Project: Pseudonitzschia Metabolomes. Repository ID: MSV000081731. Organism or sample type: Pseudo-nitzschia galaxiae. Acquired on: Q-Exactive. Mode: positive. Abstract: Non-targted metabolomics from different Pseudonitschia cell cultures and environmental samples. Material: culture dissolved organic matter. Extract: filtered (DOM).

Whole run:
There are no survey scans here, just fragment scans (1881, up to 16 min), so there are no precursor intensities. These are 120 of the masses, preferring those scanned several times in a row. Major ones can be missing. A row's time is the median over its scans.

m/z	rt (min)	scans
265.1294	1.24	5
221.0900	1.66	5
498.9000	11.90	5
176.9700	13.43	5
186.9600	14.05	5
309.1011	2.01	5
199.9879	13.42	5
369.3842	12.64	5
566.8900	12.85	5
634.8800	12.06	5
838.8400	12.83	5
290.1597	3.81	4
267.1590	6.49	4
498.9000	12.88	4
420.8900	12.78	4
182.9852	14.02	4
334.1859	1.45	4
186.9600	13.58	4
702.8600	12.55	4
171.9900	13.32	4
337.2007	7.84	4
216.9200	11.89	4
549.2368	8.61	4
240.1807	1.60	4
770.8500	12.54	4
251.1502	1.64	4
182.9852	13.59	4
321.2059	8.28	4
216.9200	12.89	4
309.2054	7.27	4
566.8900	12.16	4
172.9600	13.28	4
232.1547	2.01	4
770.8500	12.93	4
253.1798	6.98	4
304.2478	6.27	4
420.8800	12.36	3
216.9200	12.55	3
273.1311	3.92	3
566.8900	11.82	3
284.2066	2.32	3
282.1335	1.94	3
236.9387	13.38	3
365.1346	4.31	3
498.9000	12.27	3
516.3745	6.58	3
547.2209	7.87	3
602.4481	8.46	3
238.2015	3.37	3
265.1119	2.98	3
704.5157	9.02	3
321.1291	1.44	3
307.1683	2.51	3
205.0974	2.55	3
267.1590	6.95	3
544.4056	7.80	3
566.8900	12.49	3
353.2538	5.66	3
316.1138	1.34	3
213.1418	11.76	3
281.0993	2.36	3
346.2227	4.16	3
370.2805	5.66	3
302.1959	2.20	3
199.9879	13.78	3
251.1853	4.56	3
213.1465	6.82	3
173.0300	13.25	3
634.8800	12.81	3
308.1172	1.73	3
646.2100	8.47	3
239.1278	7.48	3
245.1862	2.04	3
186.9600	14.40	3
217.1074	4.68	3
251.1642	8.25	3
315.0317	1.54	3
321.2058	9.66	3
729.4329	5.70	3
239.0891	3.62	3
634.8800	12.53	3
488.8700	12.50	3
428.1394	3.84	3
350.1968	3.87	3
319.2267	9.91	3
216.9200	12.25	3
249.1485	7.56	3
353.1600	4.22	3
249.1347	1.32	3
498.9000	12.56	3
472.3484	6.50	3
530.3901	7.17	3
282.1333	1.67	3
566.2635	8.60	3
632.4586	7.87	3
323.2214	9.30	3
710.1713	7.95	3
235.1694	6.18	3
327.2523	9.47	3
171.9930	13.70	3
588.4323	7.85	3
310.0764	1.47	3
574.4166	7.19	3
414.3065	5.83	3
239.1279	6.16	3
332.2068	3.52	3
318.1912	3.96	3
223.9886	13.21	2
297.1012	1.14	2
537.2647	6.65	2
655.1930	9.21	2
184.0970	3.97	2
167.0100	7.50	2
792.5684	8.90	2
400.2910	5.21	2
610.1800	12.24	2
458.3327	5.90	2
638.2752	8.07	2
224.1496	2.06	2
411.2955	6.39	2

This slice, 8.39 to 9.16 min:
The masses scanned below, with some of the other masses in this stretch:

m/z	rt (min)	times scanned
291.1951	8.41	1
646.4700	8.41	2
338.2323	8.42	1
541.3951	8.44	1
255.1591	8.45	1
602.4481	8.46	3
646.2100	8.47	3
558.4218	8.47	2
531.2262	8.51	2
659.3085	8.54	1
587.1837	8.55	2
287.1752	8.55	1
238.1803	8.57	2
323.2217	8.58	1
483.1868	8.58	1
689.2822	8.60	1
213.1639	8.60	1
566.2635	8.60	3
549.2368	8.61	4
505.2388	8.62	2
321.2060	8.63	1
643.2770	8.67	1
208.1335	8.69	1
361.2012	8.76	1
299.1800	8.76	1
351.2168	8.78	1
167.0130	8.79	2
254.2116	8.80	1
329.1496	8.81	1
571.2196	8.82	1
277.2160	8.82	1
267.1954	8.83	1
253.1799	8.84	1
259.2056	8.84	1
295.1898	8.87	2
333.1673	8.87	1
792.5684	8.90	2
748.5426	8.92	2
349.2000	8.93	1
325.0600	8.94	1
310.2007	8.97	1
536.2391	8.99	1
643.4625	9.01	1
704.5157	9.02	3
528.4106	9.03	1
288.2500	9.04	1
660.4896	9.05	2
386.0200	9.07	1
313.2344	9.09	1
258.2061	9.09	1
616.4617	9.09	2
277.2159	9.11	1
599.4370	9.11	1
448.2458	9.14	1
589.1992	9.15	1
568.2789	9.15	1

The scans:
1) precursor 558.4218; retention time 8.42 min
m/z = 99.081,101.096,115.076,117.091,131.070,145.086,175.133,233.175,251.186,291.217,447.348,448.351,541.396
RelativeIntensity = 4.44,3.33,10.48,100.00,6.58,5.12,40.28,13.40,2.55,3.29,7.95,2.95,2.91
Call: [M+NH4]+ of C27H56O10; best candidate, uncertain: PPG (9), CC(O)COC(C)COC(C)COC(C)COC(C)COC(C)COC(C)COC(C)COC(C)CO. Class: Organooxygen compounds.
Ranked candidates for C27H56O10 [M+NH4]+: PPG (9), CC(O)COC(C)COC(C)COC(C)COC(C)COC(C)COC(C)COC(C)COC(C)CO (67%); something else (33%)
Annotated peaks: 233.175 = C12H25O4+; 175.133 = C9H19O3+; 145.086 = C7H13O3+; 131.070 = C6H11O3+; 117.091 = C6H13O2+; 115.076 = C6H11O2+; 99.081 = C6H11O+

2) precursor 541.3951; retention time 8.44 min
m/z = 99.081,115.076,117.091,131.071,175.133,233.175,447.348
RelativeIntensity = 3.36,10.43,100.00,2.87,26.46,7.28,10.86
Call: Comes out with scan 1, and together they fit one molecule, C27H56O10, as [M+NH4]+ there and [M+H]+ here. [M+H]+ of C27H56O10; best candidate, uncertain: PPG (9), CC(O)COC(C)COC(C)COC(C)COC(C)COC(C)COC(C)COC(C)COC(C)CO.
Ranked candidates for C27H56O10 [M+H]+: PPG (9), CC(O)COC(C)COC(C)COC(C)COC(C)COC(C)COC(C)COC(C)COC(C)CO (67%); something else (33%)
Annotated peaks: 233.175 = C12H25O4+; 175.133 = C9H19O3+; 117.091 = C6H13O2+; 115.076 = C6H11O2+

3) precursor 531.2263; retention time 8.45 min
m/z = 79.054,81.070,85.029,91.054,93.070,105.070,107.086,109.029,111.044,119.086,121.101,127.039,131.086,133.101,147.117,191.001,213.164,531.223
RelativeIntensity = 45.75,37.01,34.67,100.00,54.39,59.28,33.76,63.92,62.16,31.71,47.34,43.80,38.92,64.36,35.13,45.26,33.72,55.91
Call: Formula candidates: C25H39O10S+, score 0.72. If right, neutral C25H38O10S, [M+H]+. If C25H39O10S+: assigned ions: 213.164 C16H21+, 191.001 C6H7O5S+, 147.117 C11H15+, 133.101 C10H13+, 131.086 C10H11+, 127.039 C6H7O3+, 121.101 C9H13+, 119.086 C9H11+, 111.044 C6H7O2+, 109.029 C6H5O2+, 107.086 C8H11+, 105.070 C8H9+, 93.070 C7H9+, 91.054 C7H7+, 85.029 C4H5O2+, 81.070 C6H9+, 79.054 C6H7+. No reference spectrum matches.

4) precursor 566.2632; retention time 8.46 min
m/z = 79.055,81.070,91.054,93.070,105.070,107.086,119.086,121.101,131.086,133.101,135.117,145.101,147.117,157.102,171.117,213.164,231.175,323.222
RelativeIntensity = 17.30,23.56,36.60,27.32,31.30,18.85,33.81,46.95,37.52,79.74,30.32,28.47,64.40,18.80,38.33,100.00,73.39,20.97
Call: Tentatively the lipid SQMG 16:4 (C25H40O11S, [M+NH4]+).
Annotated peaks: 323.222 = C19H31O4+; 231.175 = C16H23O+; 213.164 = C16H21+; 171.117 = C13H15+; 157.102 = C12H13+; 147.117 = C11H15+; 145.101 = C11H13+; 135.117 = C10H15+; 133.101 = C10H13+; 131.086 = C10H11+; 121.101 = C9H13+; 119.086 = C9H11+; 107.086 = C8H11+; 105.070 = C8H9+; 93.070 = C7H9+; 91.054 = C7H7+; 81.070 = C6H9+; 79.055 = C6H7+

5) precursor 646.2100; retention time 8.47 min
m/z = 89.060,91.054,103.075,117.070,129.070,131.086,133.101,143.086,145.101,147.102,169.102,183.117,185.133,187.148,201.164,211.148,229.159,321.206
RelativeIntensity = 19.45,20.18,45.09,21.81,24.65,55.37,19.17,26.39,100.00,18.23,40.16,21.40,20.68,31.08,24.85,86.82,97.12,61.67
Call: Fragments with one fitting formula: 169.102 C13H13+, 147.102 C7H15O3+, 145.101 C11H13+, 143.086 C11H11+, 133.101 C10H13+, 131.086 C10H11+, 129.070 C10H9+, 117.070 C9H9+, 103.075 C5H11O2+, 91.054 C7H7+, 89.060 C4H9O2+. Possible markers: 91.054 (benzyl or tropylium), 89.060 (polyethylene glycol unit). Formula candidates: C24H41NO17P+, score 0.28; C26H36N3O16+, score 0.11. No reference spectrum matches.

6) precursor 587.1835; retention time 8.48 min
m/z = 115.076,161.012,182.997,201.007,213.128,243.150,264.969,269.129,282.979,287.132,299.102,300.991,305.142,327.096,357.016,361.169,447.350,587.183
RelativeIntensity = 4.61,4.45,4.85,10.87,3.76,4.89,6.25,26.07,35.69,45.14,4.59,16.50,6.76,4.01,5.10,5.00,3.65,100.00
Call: Fragments with one fitting formula: 115.076 C6H11O2+. No confident formula. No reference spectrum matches.

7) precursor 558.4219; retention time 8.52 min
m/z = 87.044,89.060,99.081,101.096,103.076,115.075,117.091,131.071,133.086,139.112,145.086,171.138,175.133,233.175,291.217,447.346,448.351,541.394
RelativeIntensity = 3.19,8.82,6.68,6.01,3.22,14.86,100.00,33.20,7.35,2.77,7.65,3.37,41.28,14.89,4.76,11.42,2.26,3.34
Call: [M+NH4]+ of C27H56O10; best candidate, uncertain: PPG (9), CC(O)COC(C)COC(C)COC(C)COC(C)COC(C)COC(C)COC(C)COC(C)CO.
Ranked candidates for C27H56O10 [M+NH4]+: PPG (9), CC(O)COC(C)COC(C)COC(C)COC(C)COC(C)COC(C)COC(C)COC(C)CO (65%); something else (35%)
Annotated peaks: 291.217 = C15H31O5+; 233.175 = C12H25O4+; 175.133 = C9H19O3+; 145.086 = C7H13O3+; 133.086 = C6H13O3+; 131.071 = C6H11O3+; 117.091 = C6H13O2+; 115.075 = C6H11O2+; 101.096 = C6H13O+; 99.081 = C6H11O+; 89.060 = C4H9O2+

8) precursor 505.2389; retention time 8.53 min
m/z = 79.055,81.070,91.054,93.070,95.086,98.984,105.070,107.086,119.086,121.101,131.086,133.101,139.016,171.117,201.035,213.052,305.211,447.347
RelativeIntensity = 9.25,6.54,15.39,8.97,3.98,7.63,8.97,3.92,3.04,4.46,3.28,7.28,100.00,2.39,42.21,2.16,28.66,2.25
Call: Fragments with one fitting formula: 133.101 C10H13+, 105.070 C8H9+, 93.070 C7H9+, 91.054 C7H7+, 81.070 C6H9+, 79.055 C6H7+. Possible markers: 91.054 (benzyl or tropylium). No confident formula. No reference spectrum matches.

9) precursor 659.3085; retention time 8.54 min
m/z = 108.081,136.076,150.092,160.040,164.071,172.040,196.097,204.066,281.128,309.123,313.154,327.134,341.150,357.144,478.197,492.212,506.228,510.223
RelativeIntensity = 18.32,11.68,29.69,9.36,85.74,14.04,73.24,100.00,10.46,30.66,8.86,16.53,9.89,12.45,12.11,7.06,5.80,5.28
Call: Fragments with one fitting formula: 150.092 C9H12NO+, 136.076 C8H10NO+, 108.081 C7H10N+. Formula candidates: C36H43N4O8+, score 0.25. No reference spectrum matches.

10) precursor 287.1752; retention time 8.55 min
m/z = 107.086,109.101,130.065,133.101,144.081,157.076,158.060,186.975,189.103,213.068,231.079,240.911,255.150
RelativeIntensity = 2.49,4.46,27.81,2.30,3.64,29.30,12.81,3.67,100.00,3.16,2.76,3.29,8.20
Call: Formula candidates: C17H23N2O2+, score 0.55. If right, neutral C17H22N2O2, [M+H]+. If C17H23N2O2+: fragment formulas: 255.150 C16H19N2O+, 189.103 C11H13N2O+, 158.060 C10H8NO+, 157.076 C10H9N2+, 130.065 C9H8N+, 109.101 C8H13+. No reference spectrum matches.

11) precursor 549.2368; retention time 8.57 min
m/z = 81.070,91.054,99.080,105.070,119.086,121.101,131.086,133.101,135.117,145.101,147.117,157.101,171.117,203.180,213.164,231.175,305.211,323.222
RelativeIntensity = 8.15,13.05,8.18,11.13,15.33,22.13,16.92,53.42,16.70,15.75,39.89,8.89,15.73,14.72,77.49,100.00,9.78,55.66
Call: Comes out with scan 4, and the two masses fit one molecule, C25H40O11S, as [M+NH4]+ there and [M+H]+ here. Tentatively the lipid SQMG 16:4 (C25H40O11S, [M+H]+).
Annotated peaks: 323.222 = C19H31O4+; 305.211 = C19H29O3+; 231.175 = C16H23O+; 213.164 = C16H21+; 203.180 = C15H23+; 171.117 = C13H15+; 157.101 = C12H13+; 147.117 = C11H15+; 145.101 = C11H13+; 135.117 = C10H15+; 133.101 = C10H13+; 131.086 = C10H11+; 121.101 = C9H13+; 119.086 = C9H11+; 105.070 = C8H9+; 99.080 = C6H11O+; 91.054 = C7H7+; 81.070 = C6H9+

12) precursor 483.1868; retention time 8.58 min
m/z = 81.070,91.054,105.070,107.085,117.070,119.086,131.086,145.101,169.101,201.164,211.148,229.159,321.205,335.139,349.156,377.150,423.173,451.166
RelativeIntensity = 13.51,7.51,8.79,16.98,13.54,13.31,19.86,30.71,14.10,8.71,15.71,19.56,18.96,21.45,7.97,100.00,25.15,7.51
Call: Fragments with one fitting formula: 169.101 C13H13+, 145.101 C11H13+, 131.086 C10H11+, 119.086 C9H11+, 117.070 C9H9+, 107.085 C8H11+, 105.070 C8H9+, 91.054 C7H7+, 81.070 C6H9+. No confident formula. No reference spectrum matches.

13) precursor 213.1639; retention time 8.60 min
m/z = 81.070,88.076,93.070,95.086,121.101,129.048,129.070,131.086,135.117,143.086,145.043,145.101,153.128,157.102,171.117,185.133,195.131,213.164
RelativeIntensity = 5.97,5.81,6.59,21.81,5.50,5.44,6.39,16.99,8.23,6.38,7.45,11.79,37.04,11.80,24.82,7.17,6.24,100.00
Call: The ion is C16H21+.
Annotated peaks: 213.164 = precursor; 185.133 = C14H17+; 171.117 = C13H15+; 157.102 = C12H13+; 145.101 = C11H13+; 143.086 = C11H11+; 135.117 = C10H15+; 131.086 = C10H11+; 129.070 = C10H9+; 121.101 = C9H13+; 95.086 = C7H11+; 93.070 = C7H9+; 81.070 = C6H9+

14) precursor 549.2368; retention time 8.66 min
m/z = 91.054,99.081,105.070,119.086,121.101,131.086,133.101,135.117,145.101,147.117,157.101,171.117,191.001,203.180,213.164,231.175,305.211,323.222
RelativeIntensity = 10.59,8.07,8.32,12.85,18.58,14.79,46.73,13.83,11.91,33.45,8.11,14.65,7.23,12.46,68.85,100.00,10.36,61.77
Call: Elutes with scan 4, and the two masses fit one molecule, C25H40O11S, as [M+NH4]+ there and [M+H]+ here. Tentatively the lipid SQMG 16:4 (C25H40O11S, [M+H]+).
Annotated peaks: 323.222 = C19H31O4+; 305.211 = C19H29O3+; 231.175 = C16H23O+; 213.164 = C16H21+; 203.180 = C15H23+; 191.001 = C6H7O5S+; 171.117 = C13H15+; 157.101 = C12H13+; 147.117 = C11H15+; 145.101 = C11H13+; 135.117 = C10H15+; 133.101 = C10H13+; 131.086 = C10H11+; 121.101 = C9H13+; 119.086 = C9H11+; 105.070 = C8H9+; 99.081 = C6H11O+; 91.054 = C7H7+

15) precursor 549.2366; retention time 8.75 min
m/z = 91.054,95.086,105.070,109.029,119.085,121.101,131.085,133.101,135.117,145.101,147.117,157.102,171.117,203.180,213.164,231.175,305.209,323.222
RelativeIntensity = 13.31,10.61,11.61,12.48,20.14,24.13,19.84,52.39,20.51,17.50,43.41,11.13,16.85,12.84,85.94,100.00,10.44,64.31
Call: This mass peaks at the same time as that of scan 4, and together they fit one molecule, C25H40O11S, as [M+NH4]+ there and [M+H]+ here. Tentatively the lipid SQMG 16:4 (C25H40O11S, [M+H]+).
Annotated peaks: 323.222 = C19H31O4+; 231.175 = C16H23O+; 213.164 = C16H21+; 203.180 = C15H23+; 171.117 = C13H15+; 157.102 = C12H13+; 147.117 = C11H15+; 145.101 = C11H13+; 135.117 = C10H15+; 133.101 = C10H13+; 131.085 = C10H11+; 121.101 = C9H13+; 119.085 = C9H11+; 109.029 = C6H5O2+; 105.070 = C8H9+; 95.086 = C7H11+; 91.054 = C7H7+

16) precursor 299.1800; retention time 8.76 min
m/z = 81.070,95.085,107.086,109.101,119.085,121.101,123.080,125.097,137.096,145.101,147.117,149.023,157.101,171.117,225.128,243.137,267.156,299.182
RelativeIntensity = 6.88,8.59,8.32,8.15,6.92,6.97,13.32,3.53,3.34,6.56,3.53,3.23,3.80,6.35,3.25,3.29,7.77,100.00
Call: Fragments with one fitting formula: 147.117 C11H15+, 137.096 C9H13O+, 125.097 C8H13O+, 121.101 C9H13+, 119.085 C9H11+, 109.101 C8H13+, 107.086 C8H11+, 95.085 C7H11+, 81.070 C6H9+. No confident formula. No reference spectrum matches.

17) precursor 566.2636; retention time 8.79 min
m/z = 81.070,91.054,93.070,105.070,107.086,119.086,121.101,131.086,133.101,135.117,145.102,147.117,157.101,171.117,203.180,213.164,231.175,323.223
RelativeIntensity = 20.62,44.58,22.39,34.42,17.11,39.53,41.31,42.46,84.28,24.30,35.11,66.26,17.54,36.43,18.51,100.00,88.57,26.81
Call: Tentatively the lipid SQMG 16:4 (C25H40O11S, [M+NH4]+).
Annotated peaks: 323.223 = C19H31O4+; 231.175 = C16H23O+; 213.164 = C16H21+; 203.180 = C15H23+; 171.117 = C13H15+; 157.101 = C12H13+; 147.117 = C11H15+; 145.102 = C11H13+; 135.117 = C10H15+; 133.101 = C10H13+; 131.086 = C10H11+; 121.101 = C9H13+; 119.086 = C9H11+; 107.086 = C8H11+; 105.070 = C8H9+; 93.070 = C7H9+; 91.054 = C7H7+; 81.070 = C6H9+

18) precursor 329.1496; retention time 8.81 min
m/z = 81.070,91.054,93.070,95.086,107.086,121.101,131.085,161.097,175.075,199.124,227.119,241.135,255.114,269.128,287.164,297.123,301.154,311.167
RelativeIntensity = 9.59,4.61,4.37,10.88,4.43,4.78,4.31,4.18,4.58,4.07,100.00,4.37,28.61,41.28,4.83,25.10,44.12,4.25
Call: [M+H]+ of C18H20N2O4; a weak lead is C=CC1=C(C)C(=O)NC1=Cc1[nH]c(C=O)c(CCC(=O)OC)c1C or something close to it.
Annotated peaks: 301.154 = C17H21N2O3+; 297.123 = C17H17N2O3+; 269.128 = C16H17N2O2+; 255.114 = C15H15N2O2+; 241.135 = C15H17N2O+; 227.119 = C14H15N2O+; 199.124 = C13H15N2+; 175.075 = C11H11O2+; 161.097 = C11H13O+; 131.085 = C10H11+; 121.101 = C9H13+; 107.086 = C8H11+; 95.086 = C7H11+; 93.070 = C7H9+; 91.054 = C7H7+; 81.070 = C6H9+

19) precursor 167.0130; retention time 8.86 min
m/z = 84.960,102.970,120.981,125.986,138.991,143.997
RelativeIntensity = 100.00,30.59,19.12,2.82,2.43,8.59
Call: Reads as inorganic or metal-containing ion.

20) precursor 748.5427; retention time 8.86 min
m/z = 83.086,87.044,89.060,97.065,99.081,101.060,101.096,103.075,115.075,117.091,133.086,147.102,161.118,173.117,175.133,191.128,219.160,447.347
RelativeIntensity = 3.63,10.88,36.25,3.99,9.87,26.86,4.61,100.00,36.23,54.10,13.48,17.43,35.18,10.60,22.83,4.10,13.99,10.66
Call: Ion C36H78NO14+, likely [M+NH4]+ of C36H74O14; structure open.
Annotated peaks: 219.160 = C11H23O4+; 191.128 = C9H19O4+; 175.133 = C9H19O3+; 173.117 = C9H17O3+; 161.118 = C8H17O3+; 147.102 = C7H15O3+; 133.086 = C6H13O3+; 117.091 = C6H13O2+; 115.075 = C6H11O2+; 103.075 = C5H11O2+; 101.096 = C6H13O+; 101.060 = C5H9O2+; 99.081 = C6H11O+; 89.060 = C4H9O2+; 87.044 = C4H7O2+

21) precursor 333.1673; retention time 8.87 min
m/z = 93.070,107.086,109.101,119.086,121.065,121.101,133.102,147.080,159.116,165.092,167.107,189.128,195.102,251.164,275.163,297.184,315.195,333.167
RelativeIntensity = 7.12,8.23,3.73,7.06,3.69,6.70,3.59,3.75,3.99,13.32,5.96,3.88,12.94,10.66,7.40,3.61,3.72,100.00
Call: Best ion formula, uncertain: C17H26NaO5+.
Annotated peaks: 333.167 = precursor; 251.164 = C15H23O3+; 195.102 = C11H15O3+; 189.128 = C13H17O+; 167.107 = C10H15O2+; 165.092 = C10H13O2+; 159.116 = C12H15+; 147.080 = C10H11O+; 133.102 = C10H13+; 121.101 = C9H13+; 121.065 = C8H9O+; 119.086 = C9H11+; 109.101 = C8H13+; 107.086 = C8H11+; 93.070 = C7H9+

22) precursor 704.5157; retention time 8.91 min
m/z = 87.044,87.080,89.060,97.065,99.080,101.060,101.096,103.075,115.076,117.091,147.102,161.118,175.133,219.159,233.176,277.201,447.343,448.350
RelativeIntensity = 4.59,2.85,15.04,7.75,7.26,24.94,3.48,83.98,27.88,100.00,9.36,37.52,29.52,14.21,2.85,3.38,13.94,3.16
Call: Ion C34H74NO13+, likely [M+NH4]+ of C34H70O13; structure open.
Annotated peaks: 219.159 = C11H23O4+; 175.133 = C9H19O3+; 161.118 = C8H17O3+; 147.102 = C7H15O3+; 117.091 = C6H13O2+; 115.076 = C6H11O2+; 103.075 = C5H11O2+; 101.060 = C5H9O2+; 99.080 = C6H11O+; 97.065 = C6H9O+; 89.060 = C4H9O2+; 87.044 = C4H7O2+

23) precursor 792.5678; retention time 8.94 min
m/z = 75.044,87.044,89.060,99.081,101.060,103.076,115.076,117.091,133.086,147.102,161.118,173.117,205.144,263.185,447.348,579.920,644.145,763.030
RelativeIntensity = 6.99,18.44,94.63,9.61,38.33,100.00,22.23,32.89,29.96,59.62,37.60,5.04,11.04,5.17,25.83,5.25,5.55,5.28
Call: Best ion formula, uncertain: C38H82NO15+.
Annotated peaks: 263.185 = C13H27O5+; 205.144 = C10H21O4+; 173.117 = C9H17O3+; 161.118 = C8H17O3+; 147.102 = C7H15O3+; 133.086 = C6H13O3+; 117.091 = C6H13O2+; 115.076 = C6H11O2+; 103.076 = C5H11O2+; 101.060 = C5H9O2+; 99.081 = C6H11O+; 89.060 = C4H9O2+; 87.044 = C4H7O2+; 75.044 = C3H7O2+

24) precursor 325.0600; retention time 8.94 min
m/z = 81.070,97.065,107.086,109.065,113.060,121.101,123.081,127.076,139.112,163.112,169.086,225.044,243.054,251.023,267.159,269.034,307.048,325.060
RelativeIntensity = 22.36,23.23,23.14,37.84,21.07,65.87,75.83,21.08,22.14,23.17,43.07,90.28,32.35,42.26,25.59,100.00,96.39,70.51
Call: Fragments with one fitting formula: 139.112 C9H15O+, 127.076 C7H11O2+, 123.081 C8H11O+, 121.101 C9H13+, 113.060 C6H9O2+, 109.065 C7H9O+, 107.086 C8H11+, 97.065 C6H9O+, 81.070 C6H9+. No confident formula. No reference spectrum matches.

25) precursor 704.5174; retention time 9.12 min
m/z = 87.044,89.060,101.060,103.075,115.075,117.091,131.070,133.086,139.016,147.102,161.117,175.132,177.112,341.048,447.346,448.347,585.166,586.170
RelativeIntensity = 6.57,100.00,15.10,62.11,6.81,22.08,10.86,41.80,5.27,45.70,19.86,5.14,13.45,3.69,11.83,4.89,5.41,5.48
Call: Ion C34H74NO13+, likely [M+NH4]+ of C34H70O13; structure open. Class: Organooxygen compounds.
Annotated peaks: 177.112 = C8H17O4+; 175.132 = C9H19O3+; 161.117 = C8H17O3+; 147.102 = C7H15O3+; 133.086 = C6H13O3+; 131.070 = C6H11O3+; 117.091 = C6H13O2+; 115.075 = C6H11O2+; 103.075 = C5H11O2+; 101.060 = C5H9O2+; 89.060 = C4H9O2+; 87.044 = C4H7O2+

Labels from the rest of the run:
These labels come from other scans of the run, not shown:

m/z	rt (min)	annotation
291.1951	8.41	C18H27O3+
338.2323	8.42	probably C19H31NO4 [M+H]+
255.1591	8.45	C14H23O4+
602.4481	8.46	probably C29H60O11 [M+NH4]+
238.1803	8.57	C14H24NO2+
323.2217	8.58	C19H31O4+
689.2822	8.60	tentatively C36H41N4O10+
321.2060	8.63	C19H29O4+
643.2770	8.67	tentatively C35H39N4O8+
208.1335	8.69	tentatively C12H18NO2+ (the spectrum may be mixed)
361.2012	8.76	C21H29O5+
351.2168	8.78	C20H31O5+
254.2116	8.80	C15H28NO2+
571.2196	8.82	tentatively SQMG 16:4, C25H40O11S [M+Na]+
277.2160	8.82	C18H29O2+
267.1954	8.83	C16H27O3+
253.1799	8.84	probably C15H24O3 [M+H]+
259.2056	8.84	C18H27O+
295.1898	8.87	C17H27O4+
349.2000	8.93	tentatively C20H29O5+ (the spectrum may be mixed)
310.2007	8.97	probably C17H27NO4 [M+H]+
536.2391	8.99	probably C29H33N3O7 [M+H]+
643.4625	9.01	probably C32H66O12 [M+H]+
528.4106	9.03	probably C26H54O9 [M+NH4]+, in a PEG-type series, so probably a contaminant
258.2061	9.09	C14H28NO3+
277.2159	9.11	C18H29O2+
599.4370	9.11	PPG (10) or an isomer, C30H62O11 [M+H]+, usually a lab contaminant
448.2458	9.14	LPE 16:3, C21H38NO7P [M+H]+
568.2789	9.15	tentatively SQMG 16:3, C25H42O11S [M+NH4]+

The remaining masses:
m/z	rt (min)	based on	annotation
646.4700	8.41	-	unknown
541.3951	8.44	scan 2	tentatively PPG (9), C27H56O10 [M+H]+, usually a lab contaminant
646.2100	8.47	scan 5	unknown
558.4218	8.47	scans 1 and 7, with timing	probably [M+NH4]+ of the molecule that gives 541.3951 (tentatively PPG (9)), usually a lab contaminant
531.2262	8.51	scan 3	unknown
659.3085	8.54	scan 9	unknown
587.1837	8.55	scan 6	unknown
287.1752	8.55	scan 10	unknown
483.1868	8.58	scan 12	unknown
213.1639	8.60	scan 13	C16H21+
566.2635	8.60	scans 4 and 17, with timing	probably [M+NH4]+ of the molecule that gives 549.2368 (tentatively SQMG 16:4)
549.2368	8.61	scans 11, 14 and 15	tentatively SQMG 16:4, C25H40O11S [M+H]+
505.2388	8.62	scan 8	unknown
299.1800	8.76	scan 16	unknown
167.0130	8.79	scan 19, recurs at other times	probably an inorganic or metal-containing ion (perhaps background, or a peak's tail)
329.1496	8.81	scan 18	tentatively C=CC1=C(C)C(=O)NC1=Cc1[nH]c(C=O)c(CCC(=O)OC)c1C or an isomer, C18H20N2O4 [M+H]+
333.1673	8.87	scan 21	tentatively C17H26NaO5+
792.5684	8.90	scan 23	tentatively C38H82NO15+, in a PEG-type series, so probably a contaminant
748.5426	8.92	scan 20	probably C36H74O14 [M+NH4]+, in a PEG-type series, so probably a contaminant
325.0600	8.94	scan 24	unknown
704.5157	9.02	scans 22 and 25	probably C34H70O13 [M+NH4]+, in a PEG-type series, so probably a contaminant
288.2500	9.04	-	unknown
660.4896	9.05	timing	probably [M+NH4]+ of the molecule that gives 643.4625 (C32H66O12)
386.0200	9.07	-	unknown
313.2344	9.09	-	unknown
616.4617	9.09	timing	probably [M+NH4]+ of the molecule that gives 599.4370 (PPG (10) or an isomer), usually a lab contaminant
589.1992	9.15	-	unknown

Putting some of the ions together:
- At 8.44 min, 2 masses probably come from one molecule, tentatively PPG (9) (C27H56O10), usually a lab contaminant: 541.3951 [M+H]+ and 558.4218 [M+NH4]+.
- At 8.61 min, 2 masses probably come from one molecule, tentatively SQMG 16:4 (C25H40O11S): 549.2368 [M+H]+ and 566.2635 [M+NH4]+.
- At 9.01 min, 2 masses probably come from one molecule, C32H66O12: 643.4625 [M+H]+ and 660.4896 [M+NH4]+.
- At 9.11 min, 2 masses probably come from one molecule, PPG (10) or an isomer (C30H62O11), usually a lab contaminant: 599.4370 [M+H]+ and 616.4617 [M+NH4]+.